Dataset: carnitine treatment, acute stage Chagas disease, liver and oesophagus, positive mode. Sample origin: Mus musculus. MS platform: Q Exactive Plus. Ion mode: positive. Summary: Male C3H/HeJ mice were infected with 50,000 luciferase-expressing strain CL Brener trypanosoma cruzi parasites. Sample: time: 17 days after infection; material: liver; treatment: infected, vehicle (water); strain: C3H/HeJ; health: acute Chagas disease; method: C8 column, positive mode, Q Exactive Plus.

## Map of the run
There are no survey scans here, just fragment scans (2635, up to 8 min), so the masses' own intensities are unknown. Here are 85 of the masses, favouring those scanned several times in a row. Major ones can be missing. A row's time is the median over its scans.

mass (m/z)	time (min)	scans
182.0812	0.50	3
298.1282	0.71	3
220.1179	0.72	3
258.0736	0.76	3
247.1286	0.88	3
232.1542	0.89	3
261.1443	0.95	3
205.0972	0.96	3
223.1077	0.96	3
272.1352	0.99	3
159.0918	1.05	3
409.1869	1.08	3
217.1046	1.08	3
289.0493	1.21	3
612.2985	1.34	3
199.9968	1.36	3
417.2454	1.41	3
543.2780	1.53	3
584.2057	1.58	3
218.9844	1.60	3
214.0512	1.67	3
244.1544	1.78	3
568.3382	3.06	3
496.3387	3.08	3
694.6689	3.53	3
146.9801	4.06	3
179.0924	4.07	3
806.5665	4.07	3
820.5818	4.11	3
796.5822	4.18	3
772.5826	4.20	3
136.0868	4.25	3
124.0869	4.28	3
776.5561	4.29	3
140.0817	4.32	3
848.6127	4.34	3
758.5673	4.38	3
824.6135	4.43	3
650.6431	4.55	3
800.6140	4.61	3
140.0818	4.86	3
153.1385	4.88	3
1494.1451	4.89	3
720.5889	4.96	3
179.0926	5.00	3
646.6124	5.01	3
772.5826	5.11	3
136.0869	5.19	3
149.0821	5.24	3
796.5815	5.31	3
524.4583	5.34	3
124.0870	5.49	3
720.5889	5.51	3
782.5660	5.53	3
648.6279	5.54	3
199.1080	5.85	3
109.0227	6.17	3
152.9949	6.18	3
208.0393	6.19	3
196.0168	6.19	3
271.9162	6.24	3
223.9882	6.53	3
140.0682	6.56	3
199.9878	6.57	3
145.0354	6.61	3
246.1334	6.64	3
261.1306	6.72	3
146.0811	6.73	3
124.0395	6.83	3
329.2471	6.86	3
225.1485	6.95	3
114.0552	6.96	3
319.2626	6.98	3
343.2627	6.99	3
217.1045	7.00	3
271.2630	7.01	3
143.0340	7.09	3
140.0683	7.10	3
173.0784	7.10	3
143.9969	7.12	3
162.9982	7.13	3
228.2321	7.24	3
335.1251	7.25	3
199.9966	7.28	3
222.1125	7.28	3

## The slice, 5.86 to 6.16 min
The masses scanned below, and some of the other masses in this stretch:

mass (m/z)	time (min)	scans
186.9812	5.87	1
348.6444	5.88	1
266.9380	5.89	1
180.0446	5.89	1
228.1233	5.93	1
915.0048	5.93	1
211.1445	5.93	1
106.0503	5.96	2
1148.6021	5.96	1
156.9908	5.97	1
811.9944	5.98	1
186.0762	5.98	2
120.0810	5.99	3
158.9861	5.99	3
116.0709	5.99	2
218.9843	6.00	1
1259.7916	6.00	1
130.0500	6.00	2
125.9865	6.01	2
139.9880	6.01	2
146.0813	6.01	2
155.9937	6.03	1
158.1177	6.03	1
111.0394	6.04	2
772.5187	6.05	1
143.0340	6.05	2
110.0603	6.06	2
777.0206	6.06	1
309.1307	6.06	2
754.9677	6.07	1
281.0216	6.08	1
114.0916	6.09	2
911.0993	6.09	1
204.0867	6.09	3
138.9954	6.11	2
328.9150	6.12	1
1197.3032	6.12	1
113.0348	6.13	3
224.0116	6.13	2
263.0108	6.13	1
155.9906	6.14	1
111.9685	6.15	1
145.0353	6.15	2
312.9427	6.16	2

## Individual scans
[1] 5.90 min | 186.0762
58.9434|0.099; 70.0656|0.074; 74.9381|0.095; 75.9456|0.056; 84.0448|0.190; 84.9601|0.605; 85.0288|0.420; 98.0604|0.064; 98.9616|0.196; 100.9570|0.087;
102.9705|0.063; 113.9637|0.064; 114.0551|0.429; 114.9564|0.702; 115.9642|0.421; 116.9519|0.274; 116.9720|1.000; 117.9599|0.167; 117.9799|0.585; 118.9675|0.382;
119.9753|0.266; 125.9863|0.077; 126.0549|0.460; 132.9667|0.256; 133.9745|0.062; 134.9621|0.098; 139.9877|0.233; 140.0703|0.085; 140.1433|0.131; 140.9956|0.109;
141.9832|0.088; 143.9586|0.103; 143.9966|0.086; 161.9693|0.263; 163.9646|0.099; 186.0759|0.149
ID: Best ion formula, uncertain: C8H12NO4+. This ion alone may not settle the call. Much of the strong signal is not assigned to this ion.

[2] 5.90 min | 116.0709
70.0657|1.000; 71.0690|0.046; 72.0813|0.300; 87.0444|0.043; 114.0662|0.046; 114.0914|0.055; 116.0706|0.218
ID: [M+H]+ of C5H9NO2; best candidate, uncertain: Proline, O=C(O)C1CCCN1.
Fragment ions:
- 70.0657 = C4H8N+ (CH2O2 lost)
- 72.0813 = C4H10N+ (CO2 lost)
- 87.0444 = C4H7O2+ (CH3N lost)
- 116.0706 = C5H10NO2+ (precursor)
Candidates for C5H9NO2 [M+H]+, with the chance of each:
- Proline, O=C(O)C1CCCN1 0.68
- 2-imino-3-methylbutanoic acid, CC(C)C(=N)C(=O)O 0.04
- 2-(prop-1-enylamino)acetic acid, CC=CNCC(=O)O 0.03
- none of these 0.25

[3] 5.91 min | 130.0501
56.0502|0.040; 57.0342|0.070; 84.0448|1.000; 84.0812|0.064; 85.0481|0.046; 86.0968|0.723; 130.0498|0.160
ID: [M+H]+ of C5H7NO3; probably Pyroglutamic acid, O=C1CCC(C(=O)O)N1 or a near isomer.
Fragment ions:
- 56.0502 = C3H6N+ (C2H2O3 lost)
- 57.0342 = C3H5O+ (C2H3NO2 lost)
- 84.0448 = C4H6NO+ (CH2O2 lost)
Candidates for C5H7NO3 [M+H]+, with the chance of each:
- Pyroglutamic acid, O=C1CCC(C(=O)O)N1 0.41
- 4-hydroxy-2,3-dihydro-1H-pyrrole-2-carboxylic acid, O=C(O)C1CC(O)=CN1 0.03
- none of these 0.56

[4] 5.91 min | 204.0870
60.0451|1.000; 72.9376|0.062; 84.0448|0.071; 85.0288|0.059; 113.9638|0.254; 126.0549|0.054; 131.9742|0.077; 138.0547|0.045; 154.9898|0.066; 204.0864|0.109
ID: Best ion formula, uncertain: C8H14NO5+. A better scan would help confirm this.
Fragment ions:
- 60.0451 = C2H6NO+ (C6H8O4 lost)
- 84.0448 = C4H6NO+ (C4H8O4 lost)
- 85.0288 = C4H5O2+ (C4H9NO3 lost)
- 126.0549 = C6H8NO2+ (C2H6O3 lost)
- 138.0547 = C7H8NO2+
- 204.0864 = C8H14NO5+ (precursor)

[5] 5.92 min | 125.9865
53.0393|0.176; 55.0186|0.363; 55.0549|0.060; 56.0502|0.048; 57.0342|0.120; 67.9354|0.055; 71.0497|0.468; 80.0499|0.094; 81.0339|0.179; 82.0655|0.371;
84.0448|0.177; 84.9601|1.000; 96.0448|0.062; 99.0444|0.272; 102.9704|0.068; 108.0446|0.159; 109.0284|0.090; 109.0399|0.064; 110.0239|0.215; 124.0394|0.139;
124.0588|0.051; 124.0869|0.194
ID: No formula scored well. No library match.

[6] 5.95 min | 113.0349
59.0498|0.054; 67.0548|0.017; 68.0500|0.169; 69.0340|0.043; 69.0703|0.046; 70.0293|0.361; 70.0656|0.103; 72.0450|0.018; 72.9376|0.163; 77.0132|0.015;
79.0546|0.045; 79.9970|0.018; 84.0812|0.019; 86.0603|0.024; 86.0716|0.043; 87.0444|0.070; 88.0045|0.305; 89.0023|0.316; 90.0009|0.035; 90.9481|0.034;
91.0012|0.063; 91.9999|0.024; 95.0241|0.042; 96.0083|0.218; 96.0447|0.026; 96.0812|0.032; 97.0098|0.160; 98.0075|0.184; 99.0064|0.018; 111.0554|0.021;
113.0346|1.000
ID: [M+H]+ of C4H4N2O2; best candidate, uncertain: Uracil, O=c1cc[nH]c(=O)[nH]1.

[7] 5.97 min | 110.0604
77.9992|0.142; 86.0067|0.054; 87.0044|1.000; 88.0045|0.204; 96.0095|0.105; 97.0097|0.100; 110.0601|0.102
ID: Best ion formula, uncertain: C6H8NO+. This ion alone may not settle the call. Much of the strong signal is not assigned to this ion.

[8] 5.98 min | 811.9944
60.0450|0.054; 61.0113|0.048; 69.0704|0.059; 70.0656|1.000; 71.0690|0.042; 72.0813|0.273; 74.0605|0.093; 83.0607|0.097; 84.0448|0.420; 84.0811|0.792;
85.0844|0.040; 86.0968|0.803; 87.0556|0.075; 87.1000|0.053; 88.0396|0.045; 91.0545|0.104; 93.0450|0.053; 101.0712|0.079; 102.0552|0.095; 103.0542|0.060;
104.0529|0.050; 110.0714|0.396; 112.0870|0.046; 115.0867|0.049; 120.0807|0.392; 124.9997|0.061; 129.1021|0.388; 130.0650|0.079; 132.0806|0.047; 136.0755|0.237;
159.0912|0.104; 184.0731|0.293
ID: Fragments with one fitting formula: 159.0912 C10H11N2+, 130.0650 C9H8N+, 120.0807 C8H10N+, 103.0542 C8H7+, 102.0552 C4H8NO2+, 101.0712 C4H9N2O+, 93.0450 C5H5N2+, 91.0545 C7H7+, 87.0556 C3H7N2O+, 86.0968 C5H12N+, 84.0811 C5H10N+, 84.0448 C4H6NO+, 83.0607 C4H7N2+, 74.0605 C3H8NO+, 72.0813 C4H10N+, 70.0656 C4H8N+, 69.0704 C5H9+, 60.0450 C2H6NO+. No formula scored well. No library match.

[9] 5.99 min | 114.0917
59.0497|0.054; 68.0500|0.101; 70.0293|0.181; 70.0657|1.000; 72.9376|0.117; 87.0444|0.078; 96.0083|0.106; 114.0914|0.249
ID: Likely formula C6H11NO ([M+H]+, ion C6H12NO+).
Fragment ions:
- 59.0497 = C3H7O+ (C3H5N lost)
- 68.0500 = C4H6N+ (C2H6O lost)
- 70.0293 = C3H4NO+ (C3H8 lost)
- 70.0657 = C4H8N+ (C2H4O lost)
- 114.0914 = C6H12NO+ (precursor)
Candidates, with the chance of each:
- Aminocaproic acid, NCCCCCC(=O)O as [M+H-H2O]+ 0.07
- 2,4,5-trimethyl-2,5-dihydro-1,3-oxazole, CC1=NC(C)OC1C as [M+H]+ 0.04
- 2-[[(1E)-buta-1,3-dienyl]amino]ethanol, C=CC=CNCCO as [M+H]+ 0.03
- none of these 0.86

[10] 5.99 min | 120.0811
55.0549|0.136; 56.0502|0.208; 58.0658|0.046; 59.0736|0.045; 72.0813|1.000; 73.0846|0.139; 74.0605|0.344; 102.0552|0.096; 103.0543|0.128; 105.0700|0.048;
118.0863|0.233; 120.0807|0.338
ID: Ion formula C8H10N+; adduct and structure open.

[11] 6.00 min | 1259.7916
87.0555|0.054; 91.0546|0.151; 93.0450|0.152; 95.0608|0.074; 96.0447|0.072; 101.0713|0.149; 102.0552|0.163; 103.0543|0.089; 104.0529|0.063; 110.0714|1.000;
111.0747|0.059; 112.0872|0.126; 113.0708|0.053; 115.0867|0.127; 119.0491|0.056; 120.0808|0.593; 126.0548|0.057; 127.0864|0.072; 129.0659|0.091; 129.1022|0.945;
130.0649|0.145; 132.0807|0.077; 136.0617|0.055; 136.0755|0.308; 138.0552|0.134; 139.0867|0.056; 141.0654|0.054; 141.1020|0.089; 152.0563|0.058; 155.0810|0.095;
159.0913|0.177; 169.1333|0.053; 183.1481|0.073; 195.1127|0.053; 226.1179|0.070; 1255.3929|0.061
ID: Fragments with one fitting formula: 159.0913 C10H11N2+, 141.0654 C6H9N2O2+, 132.0807 C9H10N+, 130.0649 C9H8N+, 129.0659 C5H9N2O2+, 120.0808 C8H10N+, 115.0867 C5H11N2O+, 113.0708 C5H9N2O+, 103.0543 C8H7+, 102.0552 C4H8NO2+, 101.0713 C4H9N2O+, 95.0608 C5H7N2+, 93.0450 C5H5N2+, 91.0546 C7H7+, 87.0555 C3H7N2O+. No formula scored well. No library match.

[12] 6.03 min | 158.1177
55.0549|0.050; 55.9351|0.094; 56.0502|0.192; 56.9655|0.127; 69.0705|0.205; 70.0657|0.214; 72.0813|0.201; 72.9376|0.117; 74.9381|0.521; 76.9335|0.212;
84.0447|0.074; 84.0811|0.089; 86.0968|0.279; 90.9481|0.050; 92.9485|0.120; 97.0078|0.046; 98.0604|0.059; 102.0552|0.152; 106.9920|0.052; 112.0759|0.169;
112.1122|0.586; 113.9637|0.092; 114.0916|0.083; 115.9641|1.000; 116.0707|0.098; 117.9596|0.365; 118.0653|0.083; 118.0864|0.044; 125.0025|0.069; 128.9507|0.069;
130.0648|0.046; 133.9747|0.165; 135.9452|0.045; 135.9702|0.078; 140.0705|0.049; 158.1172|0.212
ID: Likely formula C8H15NO2 ([M+H]+, ion C8H16NO2+). Much of the strong signal is not assigned to this ion.

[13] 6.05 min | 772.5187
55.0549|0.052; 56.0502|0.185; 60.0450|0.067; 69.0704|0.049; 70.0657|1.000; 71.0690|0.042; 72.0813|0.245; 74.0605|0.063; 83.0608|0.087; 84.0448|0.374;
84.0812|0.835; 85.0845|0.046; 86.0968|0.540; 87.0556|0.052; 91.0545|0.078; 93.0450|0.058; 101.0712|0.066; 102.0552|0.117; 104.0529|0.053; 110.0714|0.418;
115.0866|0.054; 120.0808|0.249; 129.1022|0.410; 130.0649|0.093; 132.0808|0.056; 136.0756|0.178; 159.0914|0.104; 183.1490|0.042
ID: Fragments with one fitting formula: 159.0914 C10H11N2+, 132.0808 C9H10N+, 130.0649 C9H8N+, 120.0808 C8H10N+, 115.0866 C5H11N2O+, 102.0552 C4H8NO2+, 101.0712 C4H9N2O+, 93.0450 C5H5N2+, 91.0545 C7H7+, 87.0556 C3H7N2O+, 86.0968 C5H12N+, 84.0812 C5H10N+, 84.0448 C4H6NO+, 83.0608 C4H7N2+, 74.0605 C3H8NO+, 72.0813 C4H10N+, 70.0657 C4H8N+, 60.0450 C2H6NO+, 56.0502 C3H6N+, 55.0549 C4H7+. No formula scored well. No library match.

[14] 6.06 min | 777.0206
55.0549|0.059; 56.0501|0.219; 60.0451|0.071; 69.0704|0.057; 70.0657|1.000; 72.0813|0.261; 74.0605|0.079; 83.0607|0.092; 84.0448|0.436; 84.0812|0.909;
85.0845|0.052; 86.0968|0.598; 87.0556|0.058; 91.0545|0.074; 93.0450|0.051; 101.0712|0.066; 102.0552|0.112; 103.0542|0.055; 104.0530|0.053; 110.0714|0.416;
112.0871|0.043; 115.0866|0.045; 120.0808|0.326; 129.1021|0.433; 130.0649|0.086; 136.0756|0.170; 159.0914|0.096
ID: Fragments with one fitting formula: 159.0914 C10H11N2+, 130.0649 C9H8N+, 120.0808 C8H10N+, 103.0542 C8H7+, 102.0552 C4H8NO2+, 101.0712 C4H9N2O+, 93.0450 C5H5N2+, 91.0545 C7H7+, 87.0556 C3H7N2O+, 86.0968 C5H12N+, 84.0812 C5H10N+, 84.0448 C4H6NO+, 83.0607 C4H7N2+, 74.0605 C3H8NO+, 72.0813 C4H10N+, 70.0657 C4H8N+, 69.0704 C5H9+, 60.0451 C2H6NO+, 56.0501 C3H6N+, 55.0549 C4H7+. No formula scored well. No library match.

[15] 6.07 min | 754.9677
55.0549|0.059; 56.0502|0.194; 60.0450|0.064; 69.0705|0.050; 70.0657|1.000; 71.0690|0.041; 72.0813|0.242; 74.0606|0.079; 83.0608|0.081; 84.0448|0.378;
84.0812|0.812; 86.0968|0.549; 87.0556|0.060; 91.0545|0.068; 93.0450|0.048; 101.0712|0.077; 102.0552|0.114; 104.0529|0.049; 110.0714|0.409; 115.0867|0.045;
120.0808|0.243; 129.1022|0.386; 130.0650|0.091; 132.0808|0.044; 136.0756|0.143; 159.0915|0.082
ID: Fragments with one fitting formula: 159.0915 C10H11N2+, 130.0650 C9H8N+, 120.0808 C8H10N+, 102.0552 C4H8NO2+, 101.0712 C4H9N2O+, 91.0545 C7H7+, 87.0556 C3H7N2O+, 86.0968 C5H12N+, 84.0812 C5H10N+, 84.0448 C4H6NO+, 83.0608 C4H7N2+, 74.0606 C3H8NO+, 72.0813 C4H10N+, 70.0657 C4H8N+, 60.0450 C2H6NO+, 56.0502 C3H6N+, 55.0549 C4H7+. No formula scored well. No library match.

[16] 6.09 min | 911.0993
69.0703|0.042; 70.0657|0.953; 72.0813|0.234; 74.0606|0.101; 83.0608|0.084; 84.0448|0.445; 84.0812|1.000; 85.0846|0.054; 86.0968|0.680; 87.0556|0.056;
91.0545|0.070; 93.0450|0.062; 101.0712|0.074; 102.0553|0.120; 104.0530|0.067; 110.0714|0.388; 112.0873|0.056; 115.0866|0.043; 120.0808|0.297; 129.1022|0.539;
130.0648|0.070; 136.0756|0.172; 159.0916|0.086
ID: Fragments with one fitting formula: 159.0916 C10H11N2+, 130.0648 C9H8N+, 120.0808 C8H10N+, 102.0553 C4H8NO2+, 101.0712 C4H9N2O+, 93.0450 C5H5N2+, 91.0545 C7H7+, 87.0556 C3H7N2O+, 86.0968 C5H12N+, 84.0812 C5H10N+, 84.0448 C4H6NO+, 83.0608 C4H7N2+, 74.0606 C3H8NO+, 72.0813 C4H10N+, 70.0657 C4H8N+. No formula scored well. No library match.

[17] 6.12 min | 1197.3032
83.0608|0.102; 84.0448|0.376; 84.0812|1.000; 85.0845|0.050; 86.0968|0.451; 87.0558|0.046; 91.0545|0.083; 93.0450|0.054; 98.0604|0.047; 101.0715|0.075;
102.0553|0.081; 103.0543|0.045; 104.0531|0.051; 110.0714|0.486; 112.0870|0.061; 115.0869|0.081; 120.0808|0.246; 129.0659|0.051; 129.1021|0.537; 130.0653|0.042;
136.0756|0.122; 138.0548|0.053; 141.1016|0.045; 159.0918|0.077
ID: Fragments with one fitting formula: 159.0918 C10H11N2+, 129.0659 C5H9N2O2+, 120.0808 C8H10N+, 115.0869 C5H11N2O+, 102.0553 C4H8NO2+, 101.0715 C4H9N2O+, 93.0450 C5H5N2+, 91.0545 C7H7+, 86.0968 C5H12N+, 84.0812 C5H10N+, 84.0448 C4H6NO+, 83.0608 C4H7N2+. No formula scored well. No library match.

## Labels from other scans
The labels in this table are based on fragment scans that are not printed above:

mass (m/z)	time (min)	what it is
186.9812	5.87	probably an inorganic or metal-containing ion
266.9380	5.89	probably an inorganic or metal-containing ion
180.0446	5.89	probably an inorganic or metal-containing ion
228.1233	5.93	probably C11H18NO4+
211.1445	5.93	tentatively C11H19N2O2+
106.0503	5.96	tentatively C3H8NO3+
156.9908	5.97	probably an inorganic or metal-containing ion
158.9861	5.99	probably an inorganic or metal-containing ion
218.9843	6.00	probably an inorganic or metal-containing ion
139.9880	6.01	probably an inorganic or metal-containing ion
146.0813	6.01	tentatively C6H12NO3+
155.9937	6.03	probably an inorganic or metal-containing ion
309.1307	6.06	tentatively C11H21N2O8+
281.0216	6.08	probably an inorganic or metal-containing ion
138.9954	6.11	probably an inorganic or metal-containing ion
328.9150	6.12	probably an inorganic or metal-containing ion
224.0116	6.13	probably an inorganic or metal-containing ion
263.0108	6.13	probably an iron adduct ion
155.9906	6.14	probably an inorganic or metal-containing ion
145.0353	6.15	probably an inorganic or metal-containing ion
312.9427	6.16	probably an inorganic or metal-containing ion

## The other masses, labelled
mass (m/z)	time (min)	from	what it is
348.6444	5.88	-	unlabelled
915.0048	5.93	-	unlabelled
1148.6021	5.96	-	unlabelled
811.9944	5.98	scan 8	unlabelled
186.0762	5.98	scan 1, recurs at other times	tentatively C8H12NO4+ (the spectrum may be mixed) (perhaps background, or a peak's tail)
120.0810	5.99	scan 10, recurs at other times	probably C8H10N+ (perhaps background, or a peak's tail)
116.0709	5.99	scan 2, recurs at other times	tentatively Proline, C5H9NO2 [M+H]+ (perhaps background, or a peak's tail)
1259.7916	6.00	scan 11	unlabelled
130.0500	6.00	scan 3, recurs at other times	likely Pyroglutamic acid or an isomer, C5H7NO3 [M+H]+ (perhaps background, or a peak's tail)
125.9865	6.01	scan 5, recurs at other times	unlabelled (perhaps background, or a peak's tail)
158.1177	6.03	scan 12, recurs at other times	probably C8H15NO2 [M+H]+ (the spectrum may be mixed) (perhaps background, or a peak's tail)
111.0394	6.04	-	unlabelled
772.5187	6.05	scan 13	unlabelled
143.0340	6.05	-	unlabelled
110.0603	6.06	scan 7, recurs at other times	tentatively C6H8NO+ (the spectrum may be mixed) (perhaps background, or a peak's tail)
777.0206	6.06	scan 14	unlabelled
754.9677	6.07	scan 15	unlabelled
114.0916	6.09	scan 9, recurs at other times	probably C6H11NO [M+H]+ (perhaps background, or a peak's tail)
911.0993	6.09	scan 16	unlabelled
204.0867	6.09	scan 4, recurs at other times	tentatively C8H14NO5+ (perhaps background, or a peak's tail)
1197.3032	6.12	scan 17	unlabelled
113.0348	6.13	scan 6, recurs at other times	tentatively Uracil, C4H4N2O2 [M+H]+ (perhaps background, or a peak's tail)
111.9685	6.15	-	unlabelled